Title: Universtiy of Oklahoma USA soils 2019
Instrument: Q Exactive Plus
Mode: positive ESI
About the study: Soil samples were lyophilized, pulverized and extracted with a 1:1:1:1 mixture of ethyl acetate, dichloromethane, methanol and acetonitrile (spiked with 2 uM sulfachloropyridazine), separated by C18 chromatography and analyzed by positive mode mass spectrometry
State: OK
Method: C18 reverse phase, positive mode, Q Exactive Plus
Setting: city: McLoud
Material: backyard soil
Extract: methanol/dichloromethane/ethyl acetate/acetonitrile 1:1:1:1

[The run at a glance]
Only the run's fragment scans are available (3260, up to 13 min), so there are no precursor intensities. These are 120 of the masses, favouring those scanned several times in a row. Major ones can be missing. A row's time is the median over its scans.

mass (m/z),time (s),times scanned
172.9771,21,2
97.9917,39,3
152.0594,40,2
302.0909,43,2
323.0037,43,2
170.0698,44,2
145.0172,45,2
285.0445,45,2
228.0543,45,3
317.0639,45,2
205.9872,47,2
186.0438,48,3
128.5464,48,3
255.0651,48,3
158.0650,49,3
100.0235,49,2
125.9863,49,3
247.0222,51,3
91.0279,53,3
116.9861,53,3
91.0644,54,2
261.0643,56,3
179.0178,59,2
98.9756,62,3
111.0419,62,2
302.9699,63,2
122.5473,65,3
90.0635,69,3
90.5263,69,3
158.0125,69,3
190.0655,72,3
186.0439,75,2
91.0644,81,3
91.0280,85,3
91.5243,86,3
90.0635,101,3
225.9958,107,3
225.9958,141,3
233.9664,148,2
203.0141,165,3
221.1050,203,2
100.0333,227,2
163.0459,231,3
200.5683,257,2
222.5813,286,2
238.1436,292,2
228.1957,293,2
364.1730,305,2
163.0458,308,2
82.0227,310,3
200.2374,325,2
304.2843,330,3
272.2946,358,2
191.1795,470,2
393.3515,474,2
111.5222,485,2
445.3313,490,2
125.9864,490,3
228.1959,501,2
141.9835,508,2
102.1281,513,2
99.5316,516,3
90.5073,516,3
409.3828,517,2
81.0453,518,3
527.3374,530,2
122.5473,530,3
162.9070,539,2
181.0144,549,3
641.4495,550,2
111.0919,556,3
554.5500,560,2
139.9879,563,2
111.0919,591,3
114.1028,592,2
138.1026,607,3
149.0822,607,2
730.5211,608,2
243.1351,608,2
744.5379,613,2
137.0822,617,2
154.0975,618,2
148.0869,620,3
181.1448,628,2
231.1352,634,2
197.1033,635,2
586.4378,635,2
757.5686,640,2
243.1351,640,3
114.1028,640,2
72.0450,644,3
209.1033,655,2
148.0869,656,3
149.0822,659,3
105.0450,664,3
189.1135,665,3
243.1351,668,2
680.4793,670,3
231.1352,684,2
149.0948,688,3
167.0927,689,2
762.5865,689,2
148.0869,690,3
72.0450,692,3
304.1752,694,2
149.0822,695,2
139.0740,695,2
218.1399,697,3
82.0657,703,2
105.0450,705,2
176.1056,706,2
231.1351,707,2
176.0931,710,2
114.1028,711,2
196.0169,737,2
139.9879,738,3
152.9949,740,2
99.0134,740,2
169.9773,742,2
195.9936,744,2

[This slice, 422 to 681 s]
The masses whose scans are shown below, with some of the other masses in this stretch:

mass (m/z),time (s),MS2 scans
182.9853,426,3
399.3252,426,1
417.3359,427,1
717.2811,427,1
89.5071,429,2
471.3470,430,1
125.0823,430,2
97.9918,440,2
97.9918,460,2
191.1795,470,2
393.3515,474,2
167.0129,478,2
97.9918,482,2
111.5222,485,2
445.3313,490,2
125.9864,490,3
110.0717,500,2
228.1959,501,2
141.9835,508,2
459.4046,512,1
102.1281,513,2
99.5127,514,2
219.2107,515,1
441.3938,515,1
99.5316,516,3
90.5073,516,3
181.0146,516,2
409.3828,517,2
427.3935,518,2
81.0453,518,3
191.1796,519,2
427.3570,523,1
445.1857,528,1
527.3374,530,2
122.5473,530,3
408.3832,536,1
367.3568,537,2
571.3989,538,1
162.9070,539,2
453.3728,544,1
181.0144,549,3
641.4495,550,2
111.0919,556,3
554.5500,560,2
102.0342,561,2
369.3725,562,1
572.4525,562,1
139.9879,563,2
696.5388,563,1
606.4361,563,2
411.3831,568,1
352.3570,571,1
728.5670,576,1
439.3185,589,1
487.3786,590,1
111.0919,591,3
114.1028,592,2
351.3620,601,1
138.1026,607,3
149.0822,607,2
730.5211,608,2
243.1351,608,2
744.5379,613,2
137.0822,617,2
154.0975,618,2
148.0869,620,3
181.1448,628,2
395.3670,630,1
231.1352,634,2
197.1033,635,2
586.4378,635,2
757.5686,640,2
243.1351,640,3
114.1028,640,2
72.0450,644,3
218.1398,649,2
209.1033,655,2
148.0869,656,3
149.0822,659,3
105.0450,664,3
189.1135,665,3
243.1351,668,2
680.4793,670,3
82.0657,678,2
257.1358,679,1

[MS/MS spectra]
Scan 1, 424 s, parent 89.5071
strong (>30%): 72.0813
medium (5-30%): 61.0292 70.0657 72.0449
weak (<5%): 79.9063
No annotation.

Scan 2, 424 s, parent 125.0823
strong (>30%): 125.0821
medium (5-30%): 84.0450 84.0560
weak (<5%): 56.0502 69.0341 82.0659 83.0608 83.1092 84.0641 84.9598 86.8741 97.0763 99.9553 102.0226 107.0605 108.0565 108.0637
Fragments with one fitting formula: 97.0763 C5H9N2+, 84.0450 C4H6NO+, 83.0608 C4H7N2+, 82.0659 C5H8N+, 69.0341 C4H5O+, 56.0502 C3H6N+. Commonly read as 84.0450 (glutamate or glutamine fragment), though other structures fit.

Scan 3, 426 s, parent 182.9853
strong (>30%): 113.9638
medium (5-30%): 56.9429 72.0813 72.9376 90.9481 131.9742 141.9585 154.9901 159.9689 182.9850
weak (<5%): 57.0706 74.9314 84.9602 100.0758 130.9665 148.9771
Reads as inorganic or metal-containing ion.

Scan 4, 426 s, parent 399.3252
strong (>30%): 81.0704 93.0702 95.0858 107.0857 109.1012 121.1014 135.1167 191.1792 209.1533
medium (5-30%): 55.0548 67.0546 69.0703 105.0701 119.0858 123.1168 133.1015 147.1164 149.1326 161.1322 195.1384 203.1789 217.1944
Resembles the [M+H-2H2O]+ spectrum of Obeticholic acid (CCC1C(O)C2C3CCC(C(C)CCC(=O)O)C3(C)CCC2C2(C)CCC(O)CC12, m/z 385.3101); the precursor differs by +CH2. Ion formula C27H43O2+. Likely change: one more CH2 (methylated form or homolog). Treat the relationship as a lead only.
Peak assignments:
  m/z 55.0548 C4H7+
  m/z 67.0546 C5H7+
  m/z 69.0703 C5H9+
  m/z 81.0704 C6H9+
  m/z 93.0702 C7H9+
  m/z 95.0858 C7H11+
  m/z 105.0701 C8H9+
  m/z 107.0857 C8H11+
  m/z 109.1012 C8H13+
  m/z 119.0858 C9H11+
  m/z 121.1014 C9H13+
  m/z 123.1168 C9H15+
  m/z 133.1015 C10H13+
  m/z 135.1167 C10H15+
  m/z 147.1164 C11H15+
  m/z 149.1326 C11H17+
  m/z 161.1322 C12H17+
  m/z 191.1792 C14H23+
  m/z 195.1384 C12H19O2+
  m/z 203.1789 C15H23+
  m/z 209.1533 C13H21O2+

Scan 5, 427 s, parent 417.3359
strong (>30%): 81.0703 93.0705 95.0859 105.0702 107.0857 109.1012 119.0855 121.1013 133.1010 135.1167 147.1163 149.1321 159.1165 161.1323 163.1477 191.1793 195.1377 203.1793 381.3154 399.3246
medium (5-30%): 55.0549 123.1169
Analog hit: ChenoDeoxyCholic acid | CC(CCC(=O)O)C1CCC2C3C(O)CC4CC(O)CCC4(C)C3CCC12C | [M+H-H2O]+ | delta +42.0470 | +C3H6. Ion formula C27H45O3+. Treat the relationship as a lead only.
Peak assignments:
  m/z 55.0549 C4H7+
  m/z 81.0703 C6H9+
  m/z 93.0705 C7H9+
  m/z 95.0859 C7H11+
  m/z 105.0702 C8H9+
  m/z 107.0857 C8H11+
  m/z 109.1012 C8H13+
  m/z 119.0855 C9H11+
  m/z 121.1013 C9H13+
  m/z 123.1169 C9H15+
  m/z 133.1010 C10H13+
  m/z 135.1167 C10H15+
  m/z 147.1163 C11H15+
  m/z 149.1321 C11H17+
  m/z 159.1165 C12H15+
  m/z 161.1323 C12H17+
  m/z 163.1477 C12H19+
  m/z 191.1793 C14H23+
  m/z 195.1377 C12H19O2+
  m/z 203.1793 C15H23+
  m/z 381.3154 C27H41O+ loss of 2 H2O
  m/z 399.3246 C27H43O2+ loss of H2O

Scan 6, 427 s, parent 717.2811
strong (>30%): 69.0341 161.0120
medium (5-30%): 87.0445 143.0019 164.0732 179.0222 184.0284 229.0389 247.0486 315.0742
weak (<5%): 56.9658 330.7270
Fragments with one fitting formula: 87.0445 C4H7O2+, 69.0341 C4H5O+.

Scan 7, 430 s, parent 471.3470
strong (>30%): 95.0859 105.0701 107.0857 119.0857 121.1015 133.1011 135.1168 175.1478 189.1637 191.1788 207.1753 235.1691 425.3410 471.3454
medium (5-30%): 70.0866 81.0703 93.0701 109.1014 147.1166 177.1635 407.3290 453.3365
Tentative: enoxolone (C30H46O4, [M+H]+), C1(O)CCC2(C)C(CCC3(C)C2C(=O)C=C2C4CC(C)(C(=O)O)CCC4(C)CCC23C)C1(C)C, or a close isomer. The isomer CC1(C(=O)O)CCC2(C)CCC3(C)C(=C2C1)CC(=O)C1C2(C)CCC(O)C(C)(C)C2CCC13C fits about as well. Belongs to Lipids and lipid-like molecules > Prenol lipids.
Peak assignments:
  m/z 81.0703 C6H9+
  m/z 93.0701 C7H9+
  m/z 95.0859 C7H11+
  m/z 105.0701 C8H9+
  m/z 107.0857 C8H11+
  m/z 109.1014 C8H13+
  m/z 119.0857 C9H11+
  m/z 121.1015 C9H13+
  m/z 133.1011 C10H13+
  m/z 135.1168 C10H15+
  m/z 147.1166 C11H15+
  m/z 175.1478 C13H19+
  m/z 177.1635 C13H21+
  m/z 189.1637 C14H21+
  m/z 191.1788 C14H23+
  m/z 235.1691 C15H23O2+
  m/z 425.3410 C29H45O2+ loss of CH2O2
  m/z 453.3365 C30H45O3+ loss of H2O
  m/z 471.3454 C30H47O4+ precursor

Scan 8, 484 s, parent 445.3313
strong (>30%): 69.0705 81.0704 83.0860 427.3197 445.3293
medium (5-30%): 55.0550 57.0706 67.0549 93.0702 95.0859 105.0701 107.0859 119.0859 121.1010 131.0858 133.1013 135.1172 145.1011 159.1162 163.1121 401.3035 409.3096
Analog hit: ChenoDeoxyCholic acid | CC(CCC(=O)O)C1CCC2C3C(O)CC4CC(O)CCC4(C)C3CCC12C | [M+H-H2O]+ | delta +70.0419 | +C4H6O. That gives C28H45O4+. The scaffold is a hypothesis.
Peak assignments:
  m/z 55.0550 C4H7+
  m/z 67.0549 C5H7+
  m/z 69.0705 C5H9+
  m/z 81.0704 C6H9+
  m/z 83.0860 C6H11+
  m/z 93.0702 C7H9+
  m/z 95.0859 C7H11+
  m/z 105.0701 C8H9+
  m/z 107.0859 C8H11+
  m/z 119.0859 C9H11+
  m/z 121.1010 C9H13+
  m/z 131.0858 C10H11+
  m/z 133.1013 C10H13+
  m/z 135.1172 C10H15+
  m/z 145.1011 C11H13+
  m/z 159.1162 C12H15+
  m/z 163.1121 C11H15O+
  m/z 409.3096 C28H41O2+ loss of 2 H2O
  m/z 427.3197 C28H43O3+ loss of H2O
  m/z 445.3293 C28H45O4+ precursor

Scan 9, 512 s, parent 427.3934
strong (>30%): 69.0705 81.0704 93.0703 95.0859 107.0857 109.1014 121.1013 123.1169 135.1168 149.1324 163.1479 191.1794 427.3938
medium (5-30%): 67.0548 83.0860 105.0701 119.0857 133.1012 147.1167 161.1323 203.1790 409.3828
C30H51O+; most likely C30H50O as [M+H]+. No structure assigned. Class: Prenol lipids.
Peak assignments:
  m/z 67.0548 C5H7+
  m/z 69.0705 C5H9+
  m/z 81.0704 C6H9+
  m/z 83.0860 C6H11+
  m/z 93.0703 C7H9+
  m/z 95.0859 C7H11+
  m/z 105.0701 C8H9+
  m/z 107.0857 C8H11+
  m/z 109.1014 C8H13+
  m/z 119.0857 C9H11+
  m/z 121.1013 C9H13+
  m/z 123.1169 C9H15+
  m/z 133.1012 C10H13+
  m/z 135.1168 C10H15+
  m/z 147.1167 C11H15+
  m/z 149.1324 C11H17+
  m/z 161.1323 C12H17+
  m/z 163.1479 C12H19+
  m/z 191.1794 C14H23+
  m/z 203.1790 C15H23+
  m/z 409.3828 C30H49+ loss of H2O
  m/z 427.3938 C30H51O+ precursor
Chance of each structure for C30H50O [M+H]+:
  Friedelin, CC1C(=O)CCC2C1(C)CCC1C2(C)CCC2(C)C3CC(C)(C)CCC3(C)CCC12C, p=0.29
  Germanicol, CC1(C)C=C2C3CCC4C5(C)CCC(O)C(C)(C)C5CCC4(C)C3(C)CCC2(C)CC1, p=0.08
  CC1C(=O)CCC2C1(C)CCC1(C)C3(C)CCC4(C)CCC(C)(C)CC4C3CCC21C, p=0.05
  CC1CC(C)(C)CC2C1CCC1(C)C3CCC4(C)C(C)C(=O)CCC4C3(C)CCC21C, p=0.03
  none of these, p=0.55

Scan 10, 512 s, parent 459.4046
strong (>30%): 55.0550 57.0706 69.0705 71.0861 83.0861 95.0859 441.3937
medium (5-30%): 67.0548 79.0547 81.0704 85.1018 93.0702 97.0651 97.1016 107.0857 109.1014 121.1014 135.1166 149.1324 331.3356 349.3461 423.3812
Tentatively the lipid MG 24:0;O (C27H54O5, [M+H]+).
Peak assignments:
  m/z 55.0550 C4H7+
  m/z 57.0706 C4H9+
  m/z 67.0548 C5H7+
  m/z 69.0705 C5H9+
  m/z 71.0861 C5H11+
  m/z 79.0547 C6H7+
  m/z 81.0704 C6H9+
  m/z 83.0861 C6H11+
  m/z 85.1018 C6H13+
  m/z 93.0702 C7H9+
  m/z 95.0859 C7H11+
  m/z 97.0651 C6H9O+
  m/z 97.1016 C7H13+
  m/z 107.0857 C8H11+
  m/z 109.1014 C8H13+
  m/z 121.1014 C9H13+
  m/z 135.1166 C10H15+
  m/z 149.1324 C11H17+
  m/z 331.3356 C24H43+
  m/z 349.3461 C24H45O+
  m/z 441.3937 C27H53O4+ loss of H2O

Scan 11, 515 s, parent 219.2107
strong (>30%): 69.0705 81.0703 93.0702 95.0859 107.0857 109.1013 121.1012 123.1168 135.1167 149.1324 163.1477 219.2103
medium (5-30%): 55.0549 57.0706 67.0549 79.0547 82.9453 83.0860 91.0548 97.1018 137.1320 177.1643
Ion formula C16H27+; adduct and structure open.
Peak assignments:
  m/z 55.0549 C4H7+
  m/z 57.0706 C4H9+
  m/z 67.0549 C5H7+
  m/z 69.0705 C5H9+
  m/z 79.0547 C6H7+
  m/z 81.0703 C6H9+
  m/z 83.0860 C6H11+
  m/z 91.0548 C7H7+
  m/z 93.0702 C7H9+
  m/z 95.0859 C7H11+
  m/z 97.1018 C7H13+
  m/z 107.0857 C8H11+
  m/z 109.1013 C8H13+
  m/z 121.1012 C9H13+ loss of C7H14
  m/z 123.1168 C9H15+ loss of C7H12
  m/z 135.1167 C10H15+ loss of C6H12
  m/z 137.1320 C10H17+ loss of C6H10
  m/z 149.1324 C11H17+ loss of C5H10
  m/z 163.1477 C12H19+ loss of C4H8
  m/z 177.1643 C13H21+ loss of C3H6
  m/z 219.2103 C16H27+ precursor

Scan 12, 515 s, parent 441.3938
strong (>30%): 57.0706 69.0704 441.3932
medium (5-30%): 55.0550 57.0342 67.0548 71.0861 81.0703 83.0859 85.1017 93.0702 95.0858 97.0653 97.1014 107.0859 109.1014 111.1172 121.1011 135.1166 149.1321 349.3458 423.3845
Comes out with scan 10, and together they fit one molecule, C27H54O5, as [M+H]+ there and [M+H-H2O]+ here. So this ion is probably C27H53O4+.
Peak assignments:
  m/z 55.0550 C4H7+
  m/z 57.0342 C3H5O+
  m/z 57.0706 C4H9+
  m/z 67.0548 C5H7+
  m/z 69.0704 C5H9+
  m/z 71.0861 C5H11+
  m/z 81.0703 C6H9+
  m/z 83.0859 C6H11+
  m/z 85.1017 C6H13+
  m/z 93.0702 C7H9+
  m/z 95.0858 C7H11+
  m/z 97.0653 C6H9O+
  m/z 97.1014 C7H13+
  m/z 107.0859 C8H11+
  m/z 109.1014 C8H13+
  m/z 111.1172 C8H15+
  m/z 121.1011 C9H13+
  m/z 135.1166 C10H15+
  m/z 149.1321 C11H17+
  m/z 349.3458 C24H45O+ loss of C3H8O3
  m/z 423.3845 C27H51O3+ loss of H2O
  m/z 441.3932 C27H53O4+ precursor

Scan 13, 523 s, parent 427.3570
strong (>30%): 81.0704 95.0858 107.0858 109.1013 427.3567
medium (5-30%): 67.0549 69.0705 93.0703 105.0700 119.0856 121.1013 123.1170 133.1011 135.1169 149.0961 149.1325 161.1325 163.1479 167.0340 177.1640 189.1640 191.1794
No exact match. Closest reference: Allobetulin, CC1(C)CCC23CCC4(C)C(CCC5C6(C)CCC(O)C(C)(C)C6CCC54C)C2C1OC3 ([M+H-H2O]+ 425.3778), shifted by +1.9793 (+O -CH2). That gives C29H47O2+. The scaffold is a hypothesis.
Peak assignments:
  m/z 67.0549 C5H7+
  m/z 69.0705 C5H9+
  m/z 81.0704 C6H9+
  m/z 93.0703 C7H9+
  m/z 95.0858 C7H11+
  m/z 105.0700 C8H9+
  m/z 107.0858 C8H11+
  m/z 109.1013 C8H13+
  m/z 119.0856 C9H11+
  m/z 121.1013 C9H13+
  m/z 123.1170 C9H15+
  m/z 133.1011 C10H13+
  m/z 135.1169 C10H15+
  m/z 149.0961 C10H13O+
  m/z 149.1325 C11H17+
  m/z 161.1325 C12H17+
  m/z 163.1479 C12H19+
  m/z 177.1640 C13H21+
  m/z 189.1640 C14H21+
  m/z 191.1794 C14H23+
  m/z 427.3567 C29H47O2+ precursor

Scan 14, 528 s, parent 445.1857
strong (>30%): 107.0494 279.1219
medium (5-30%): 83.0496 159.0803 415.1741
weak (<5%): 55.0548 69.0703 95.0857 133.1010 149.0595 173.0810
Ion formula probably C24H29O8+.
Peak assignments:
  m/z 83.0496 C5H7O+
  m/z 107.0494 C7H7O+
  m/z 159.0803 C11H11O+
  m/z 279.1219 C15H19O5+
  m/z 415.1741 C23H27O7+ loss of CH2O

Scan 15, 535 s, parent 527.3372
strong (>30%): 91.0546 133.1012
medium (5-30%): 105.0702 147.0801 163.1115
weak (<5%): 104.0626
Ion formula probably C32H47O6+.
Peak assignments:
  m/z 91.0546 C7H7+
  m/z 105.0702 C8H9+
  m/z 133.1012 C10H13+
  m/z 147.0801 C10H11O+
  m/z 163.1115 C11H15O+

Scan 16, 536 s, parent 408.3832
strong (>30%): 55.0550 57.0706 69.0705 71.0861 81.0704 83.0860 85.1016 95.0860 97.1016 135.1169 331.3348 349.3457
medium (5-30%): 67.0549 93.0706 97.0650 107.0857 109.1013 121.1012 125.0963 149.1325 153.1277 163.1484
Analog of FA 22:1 amide; mass difference +70.0419, +C4H6O. So [M+H]+ of C26H49NO2. Treat the relationship as a lead only.
Peak assignments:
  m/z 55.0550 C4H7+
  m/z 57.0706 C4H9+
  m/z 67.0549 C5H7+
  m/z 69.0705 C5H9+
  m/z 71.0861 C5H11+
  m/z 81.0704 C6H9+
  m/z 83.0860 C6H11+
  m/z 85.1016 C6H13+
  m/z 93.0706 C7H9+
  m/z 95.0860 C7H11+
  m/z 97.0650 C6H9O+
  m/z 97.1016 C7H13+
  m/z 107.0857 C8H11+
  m/z 109.1013 C8H13+
  m/z 121.1012 C9H13+
  m/z 125.0963 C8H13O+
  m/z 135.1169 C10H15+
  m/z 149.1325 C11H17+
  m/z 153.1277 C10H17O+
  m/z 163.1484 C12H19+

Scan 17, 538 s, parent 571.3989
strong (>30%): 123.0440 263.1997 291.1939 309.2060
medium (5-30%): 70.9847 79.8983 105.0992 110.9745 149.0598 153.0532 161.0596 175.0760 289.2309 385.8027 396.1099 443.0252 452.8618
Ion formula probably C35H55O6+. Another ion of the same compound would help confirm this.
Peak assignments:
  m/z 123.0440 C7H7O2+
  m/z 149.0598 C9H9O2+
  m/z 161.0596 C10H9O2+
  m/z 175.0760 C11H11O2+
  m/z 309.2060 C18H29O4+

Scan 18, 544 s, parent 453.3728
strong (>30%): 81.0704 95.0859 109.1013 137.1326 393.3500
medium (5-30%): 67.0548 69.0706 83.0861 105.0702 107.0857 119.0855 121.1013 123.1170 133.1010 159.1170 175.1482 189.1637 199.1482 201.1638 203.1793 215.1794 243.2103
Ion formula C31H49O2+; adduct and structure open.
Peak assignments:
  m/z 67.0548 C5H7+
  m/z 69.0706 C5H9+
  m/z 81.0704 C6H9+
  m/z 83.0861 C6H11+
  m/z 95.0859 C7H11+
  m/z 105.0702 C8H9+
  m/z 107.0857 C8H11+
  m/z 109.1013 C8H13+
  m/z 119.0855 C9H11+
  m/z 121.1013 C9H13+
  m/z 123.1170 C9H15+
  m/z 133.1010 C10H13+
  m/z 137.1326 C10H17+
  m/z 159.1170 C12H15+
  m/z 175.1482 C13H19+
  m/z 189.1637 C14H21+
  m/z 199.1482 C15H19+
  m/z 201.1638 C15H21+
  m/z 203.1793 C15H23+
  m/z 215.1794 C16H23+
  m/z 243.2103 C18H27+

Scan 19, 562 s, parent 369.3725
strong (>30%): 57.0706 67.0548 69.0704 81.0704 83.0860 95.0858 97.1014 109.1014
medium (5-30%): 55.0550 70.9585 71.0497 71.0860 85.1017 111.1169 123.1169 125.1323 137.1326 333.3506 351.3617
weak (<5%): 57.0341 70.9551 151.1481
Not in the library, but it fragments like FA 22:1 offset by +30.0470 = +C2H6. So [M+H]+ of C24H48O2. The link is tentative.
Peak assignments:
  m/z 55.0550 C4H7+
  m/z 57.0341 C3H5O+
  m/z 57.0706 C4H9+
  m/z 67.0548 C5H7+
  m/z 69.0704 C5H9+
  m/z 71.0497 C4H7O+
  m/z 71.0860 C5H11+
  m/z 81.0704 C6H9+
  m/z 83.0860 C6H11+
  m/z 85.1017 C6H13+
  m/z 95.0858 C7H11+
  m/z 97.1014 C7H13+
  m/z 109.1014 C8H13+
  m/z 111.1169 C8H15+
  m/z 123.1169 C9H15+
  m/z 125.1323 C9H17+
  m/z 137.1326 C10H17+
  m/z 151.1481 C11H19+
  m/z 333.3506 C24H45+ loss of 2 H2O
  m/z 351.3617 C24H47O+ loss of H2O

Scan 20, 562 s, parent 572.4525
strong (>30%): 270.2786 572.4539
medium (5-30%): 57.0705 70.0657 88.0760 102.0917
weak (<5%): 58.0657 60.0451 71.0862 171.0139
Formula only (level 4): ion C32H62NO7+; adduct uncertain.
Peak assignments:
  m/z 57.0705 C4H9+
  m/z 70.0657 C4H8N+
  m/z 88.0760 C4H10NO+
  m/z 102.0917 C5H12NO+
  m/z 270.2786 C17H36NO+
  m/z 572.4539 C32H62NO7+ precursor

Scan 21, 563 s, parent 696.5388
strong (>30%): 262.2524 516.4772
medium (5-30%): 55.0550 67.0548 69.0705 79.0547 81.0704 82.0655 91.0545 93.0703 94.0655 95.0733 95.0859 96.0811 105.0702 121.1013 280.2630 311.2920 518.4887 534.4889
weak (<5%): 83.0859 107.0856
Tentatively the lipid HexCer 34:3;O2 (C40H73NO8, [M+H]+).
Peak assignments:
  m/z 55.0550 C4H7+
  m/z 67.0548 C5H7+
  m/z 69.0705 C5H9+
  m/z 79.0547 C6H7+
  m/z 81.0704 C6H9+
  m/z 82.0655 C5H8N+
  m/z 83.0859 C6H11+
  m/z 91.0545 C7H7+
  m/z 93.0703 C7H9+
  m/z 94.0655 C6H8N+
  m/z 95.0859 C7H11+
  m/z 96.0811 C6H10N+
  m/z 105.0702 C8H9+
  m/z 107.0856 C8H11+
  m/z 121.1013 C9H13+
  m/z 262.2524 C18H32N+
  m/z 280.2630 C18H34NO+
  m/z 516.4772 C34H62NO2+
  m/z 534.4889 C34H64NO3+

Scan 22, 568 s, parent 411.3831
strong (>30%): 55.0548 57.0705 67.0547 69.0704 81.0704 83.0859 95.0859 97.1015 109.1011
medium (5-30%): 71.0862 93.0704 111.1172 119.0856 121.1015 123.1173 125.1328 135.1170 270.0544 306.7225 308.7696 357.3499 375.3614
Ion formula C26H51O3+; adduct and structure open.
Peak assignments:
  m/z 55.0548 C4H7+
  m/z 57.0705 C4H9+
  m/z 67.0547 C5H7+
  m/z 69.0704 C5H9+
  m/z 71.0862 C5H11+
  m/z 81.0704 C6H9+
  m/z 83.0859 C6H11+
  m/z 93.0704 C7H9+
  m/z 95.0859 C7H11+
  m/z 97.1015 C7H13+
  m/z 109.1011 C8H13+
  m/z 111.1172 C8H15+
  m/z 119.0856 C9H11+
  m/z 121.1015 C9H13+
  m/z 123.1173 C9H15+
  m/z 125.1328 C9H17+
  m/z 135.1170 C10H15+
  m/z 375.3614 C26H47O+ loss of 2 H2O

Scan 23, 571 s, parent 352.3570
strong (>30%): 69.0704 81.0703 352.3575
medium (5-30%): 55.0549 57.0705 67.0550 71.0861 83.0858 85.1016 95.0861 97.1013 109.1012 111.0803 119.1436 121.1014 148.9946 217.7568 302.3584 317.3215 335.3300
Ion formula C23H46NO+; adduct and structure open. Class: Fatty Acyls.
Peak assignments:
  m/z 55.0549 C4H7+
  m/z 57.0705 C4H9+
  m/z 67.0550 C5H7+
  m/z 69.0704 C5H9+
  m/z 71.0861 C5H11+
  m/z 81.0703 C6H9+
  m/z 83.0858 C6H11+
  m/z 85.1016 C6H13+
  m/z 95.0861 C7H11+
  m/z 97.1013 C7H13+
  m/z 109.1012 C8H13+
  m/z 111.0803 C7H11O+
  m/z 121.1014 C9H13+
  m/z 317.3215 C23H41+ loss of H2O + NH3
  m/z 335.3300 C23H43O+ loss of NH3
  m/z 352.3575 C23H46NO+ precursor

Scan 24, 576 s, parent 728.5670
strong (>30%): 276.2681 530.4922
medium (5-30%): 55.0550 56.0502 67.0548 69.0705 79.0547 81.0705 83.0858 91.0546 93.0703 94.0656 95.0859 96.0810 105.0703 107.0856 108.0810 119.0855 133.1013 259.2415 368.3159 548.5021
C41H78NO9+; most likely C41H77NO9 as [M+H]+. No structure assigned. Class: Sphingolipids.
Peak assignments:
  m/z 55.0550 C4H7+
  m/z 56.0502 C3H6N+
  m/z 67.0548 C5H7+
  m/z 69.0705 C5H9+
  m/z 79.0547 C6H7+
  m/z 81.0705 C6H9+
  m/z 83.0858 C6H11+
  m/z 91.0546 C7H7+
  m/z 93.0703 C7H9+
  m/z 94.0656 C6H8N+
  m/z 95.0859 C7H11+
  m/z 96.0810 C6H10N+
  m/z 105.0703 C8H9+
  m/z 107.0856 C8H11+
  m/z 108.0810 C7H10N+
  m/z 119.0855 C9H11+
  m/z 133.1013 C10H13+
  m/z 259.2415 C19H31+
  m/z 276.2681 C19H34N+
  m/z 368.3159 C22H42NO3+
  m/z 530.4922 C35H64NO2+
  m/z 548.5021 C35H66NO3+

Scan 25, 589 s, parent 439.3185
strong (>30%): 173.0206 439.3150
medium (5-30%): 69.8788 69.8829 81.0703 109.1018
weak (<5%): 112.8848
Tentative formulas, best first: C22H48O6P+ 0.17. Fragments with one fitting formula: 109.1018 C8H13+, 81.0703 C6H9+.

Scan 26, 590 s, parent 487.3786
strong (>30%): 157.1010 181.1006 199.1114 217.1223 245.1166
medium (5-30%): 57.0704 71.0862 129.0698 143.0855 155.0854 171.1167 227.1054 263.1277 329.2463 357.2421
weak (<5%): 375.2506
Ion formula probably C31H51O4+.
Peak assignments:
  m/z 57.0704 C4H9+
  m/z 71.0862 C5H11+
  m/z 129.0698 C10H9+
  m/z 143.0855 C11H11+
  m/z 155.0854 C12H11+
  m/z 157.1010 C12H13+
  m/z 171.1167 C13H15+
  m/z 181.1006 C14H13+
  m/z 199.1114 C14H15O+
  m/z 217.1223 C14H17O2+
  m/z 245.1166 C15H17O3+
  m/z 263.1277 C15H19O4+
  m/z 357.2421 C23H33O3+

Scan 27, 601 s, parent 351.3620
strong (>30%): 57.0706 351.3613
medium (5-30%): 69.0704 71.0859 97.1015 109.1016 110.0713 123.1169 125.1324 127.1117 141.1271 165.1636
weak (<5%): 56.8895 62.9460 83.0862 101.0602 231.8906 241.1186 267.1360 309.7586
Ion formula probably C24H47O+. Another ion of the same compound would help confirm this.
Peak assignments:
  m/z 57.0706 C4H9+
  m/z 69.0704 C5H9+
  m/z 71.0859 C5H11+
  m/z 97.1015 C7H13+
  m/z 109.1016 C8H13+
  m/z 123.1169 C9H15+
  m/z 125.1324 C9H17+
  m/z 127.1117 C8H15O+
  m/z 141.1271 C9H17O+
  m/z 165.1636 C12H21+
  m/z 351.3613 C24H47O+ precursor

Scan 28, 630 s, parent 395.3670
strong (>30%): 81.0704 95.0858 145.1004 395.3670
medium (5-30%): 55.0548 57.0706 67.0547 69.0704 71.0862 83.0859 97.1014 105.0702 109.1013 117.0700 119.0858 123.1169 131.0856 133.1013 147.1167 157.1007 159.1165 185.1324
C29H47+; most likely C29H50O2 as [M+H-2H2O]+. No structure assigned. Class: Steroids and steroid derivatives.
Peak assignments:
  m/z 55.0548 C4H7+
  m/z 57.0706 C4H9+
  m/z 67.0547 C5H7+
  m/z 69.0704 C5H9+
  m/z 71.0862 C5H11+
  m/z 81.0704 C6H9+
  m/z 83.0859 C6H11+
  m/z 95.0858 C7H11+
  m/z 97.1014 C7H13+
  m/z 105.0702 C8H9+
  m/z 109.1013 C8H13+
  m/z 117.0700 C9H9+
  m/z 119.0858 C9H11+
  m/z 123.1169 C9H15+
  m/z 131.0856 C10H11+
  m/z 133.1013 C10H13+
  m/z 145.1004 C11H13+
  m/z 147.1167 C11H15+
  m/z 157.1007 C12H13+
  m/z 159.1165 C12H15+
  m/z 185.1324 C14H17+
  m/z 395.3670 C29H47+ precursor

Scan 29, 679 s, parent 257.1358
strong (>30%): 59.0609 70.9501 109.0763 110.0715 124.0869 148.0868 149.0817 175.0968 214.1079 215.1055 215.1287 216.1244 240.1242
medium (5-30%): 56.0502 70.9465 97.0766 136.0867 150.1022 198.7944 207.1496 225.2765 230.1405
Fragments with one fitting formula: 150.1022 C8H12N3+, 148.0868 C8H10N3+, 136.0867 C7H10N3+, 124.0869 C6H10N3+, 110.0715 C5H8N3+, 109.0763 C6H9N2+, 59.0609 C2H7N2+, 56.0502 C3H6N+. Commonly read as 110.0715 (histidine immonium), though other structures fit.

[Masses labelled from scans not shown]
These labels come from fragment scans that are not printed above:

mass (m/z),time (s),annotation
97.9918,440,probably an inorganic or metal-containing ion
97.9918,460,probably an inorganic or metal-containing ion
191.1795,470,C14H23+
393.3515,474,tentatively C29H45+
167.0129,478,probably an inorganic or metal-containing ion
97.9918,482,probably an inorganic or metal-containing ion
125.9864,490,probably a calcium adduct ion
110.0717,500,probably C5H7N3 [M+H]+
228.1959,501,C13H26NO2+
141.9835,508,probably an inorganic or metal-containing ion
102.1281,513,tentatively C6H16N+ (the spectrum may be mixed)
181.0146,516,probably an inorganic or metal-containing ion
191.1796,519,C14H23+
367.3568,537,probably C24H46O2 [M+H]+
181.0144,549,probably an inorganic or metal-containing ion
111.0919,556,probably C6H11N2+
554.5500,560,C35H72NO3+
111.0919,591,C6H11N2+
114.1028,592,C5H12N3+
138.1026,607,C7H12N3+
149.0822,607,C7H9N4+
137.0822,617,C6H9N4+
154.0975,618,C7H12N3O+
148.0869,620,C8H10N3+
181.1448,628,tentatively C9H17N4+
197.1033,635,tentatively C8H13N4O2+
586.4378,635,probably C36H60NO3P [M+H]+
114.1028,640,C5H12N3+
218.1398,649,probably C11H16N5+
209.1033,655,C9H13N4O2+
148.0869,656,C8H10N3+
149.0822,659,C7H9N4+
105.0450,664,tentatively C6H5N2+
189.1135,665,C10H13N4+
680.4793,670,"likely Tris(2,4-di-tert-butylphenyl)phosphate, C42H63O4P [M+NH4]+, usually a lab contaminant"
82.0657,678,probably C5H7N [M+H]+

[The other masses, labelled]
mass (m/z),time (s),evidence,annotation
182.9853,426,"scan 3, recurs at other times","probably an inorganic or metal-containing ion (perhaps background, or a peak's tail)"
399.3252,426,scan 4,C27H43O2+
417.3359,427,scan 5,C27H45O3+
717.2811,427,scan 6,unknown
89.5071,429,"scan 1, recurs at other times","unknown (perhaps background, or a peak's tail)"
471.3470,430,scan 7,"tentatively enoxolone or an isomer, C30H46O4 [M+H]+"
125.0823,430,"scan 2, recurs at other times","unknown (perhaps background, or a peak's tail)"
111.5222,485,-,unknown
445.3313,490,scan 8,C28H45O4+
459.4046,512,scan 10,"tentatively MG 24:0;O, C27H54O5 [M+H]+"
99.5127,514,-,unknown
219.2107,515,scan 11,C16H27+
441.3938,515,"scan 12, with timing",probably [M+H-H2O]+ of the molecule that gives 459.4046 (tentatively MG 24:0;O)
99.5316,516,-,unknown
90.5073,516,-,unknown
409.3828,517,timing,probably [M+H-H2O]+ of the molecule that gives 427.3935 (C30H50O)
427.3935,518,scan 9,probably C30H50O [M+H]+
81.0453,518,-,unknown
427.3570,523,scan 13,C29H47O2+
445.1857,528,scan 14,tentatively C24H29O8+
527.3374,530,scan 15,tentatively C32H47O6+
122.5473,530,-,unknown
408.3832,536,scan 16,probably C26H49NO2 [M+H]+
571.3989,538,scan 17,tentatively C35H55O6+
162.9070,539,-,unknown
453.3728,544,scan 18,C31H49O2+
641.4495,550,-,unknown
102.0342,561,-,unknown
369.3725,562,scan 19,probably C24H48O2 [M+H]+
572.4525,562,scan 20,C32H62NO7+
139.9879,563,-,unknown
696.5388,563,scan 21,"tentatively HexCer 34:3;O2, C40H73NO8 [M+H]+"
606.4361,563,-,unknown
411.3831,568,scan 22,C26H51O3+
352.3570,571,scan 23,C23H46NO+
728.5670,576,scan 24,probably C41H77NO9 [M+H]+
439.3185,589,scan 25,unknown
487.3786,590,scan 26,tentatively C31H51O4+
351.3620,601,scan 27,tentatively C24H47O+
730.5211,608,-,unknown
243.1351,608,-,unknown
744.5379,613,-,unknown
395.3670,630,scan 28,probably C29H50O2 [M+H-2H2O]+
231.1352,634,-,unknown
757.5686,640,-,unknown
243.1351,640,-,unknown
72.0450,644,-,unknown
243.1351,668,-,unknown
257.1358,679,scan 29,unknown

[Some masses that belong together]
- At 512 s, 2 masses probably come from one molecule, tentatively MG 24:0;O (C27H54O5): 459.4046 [M+H]+ and 441.3938 [M+H-H2O]+.
- At 518 s, 2 masses probably come from one molecule, C30H50O: 427.3935 [M+H]+ and 409.3828 [M+H-H2O]+.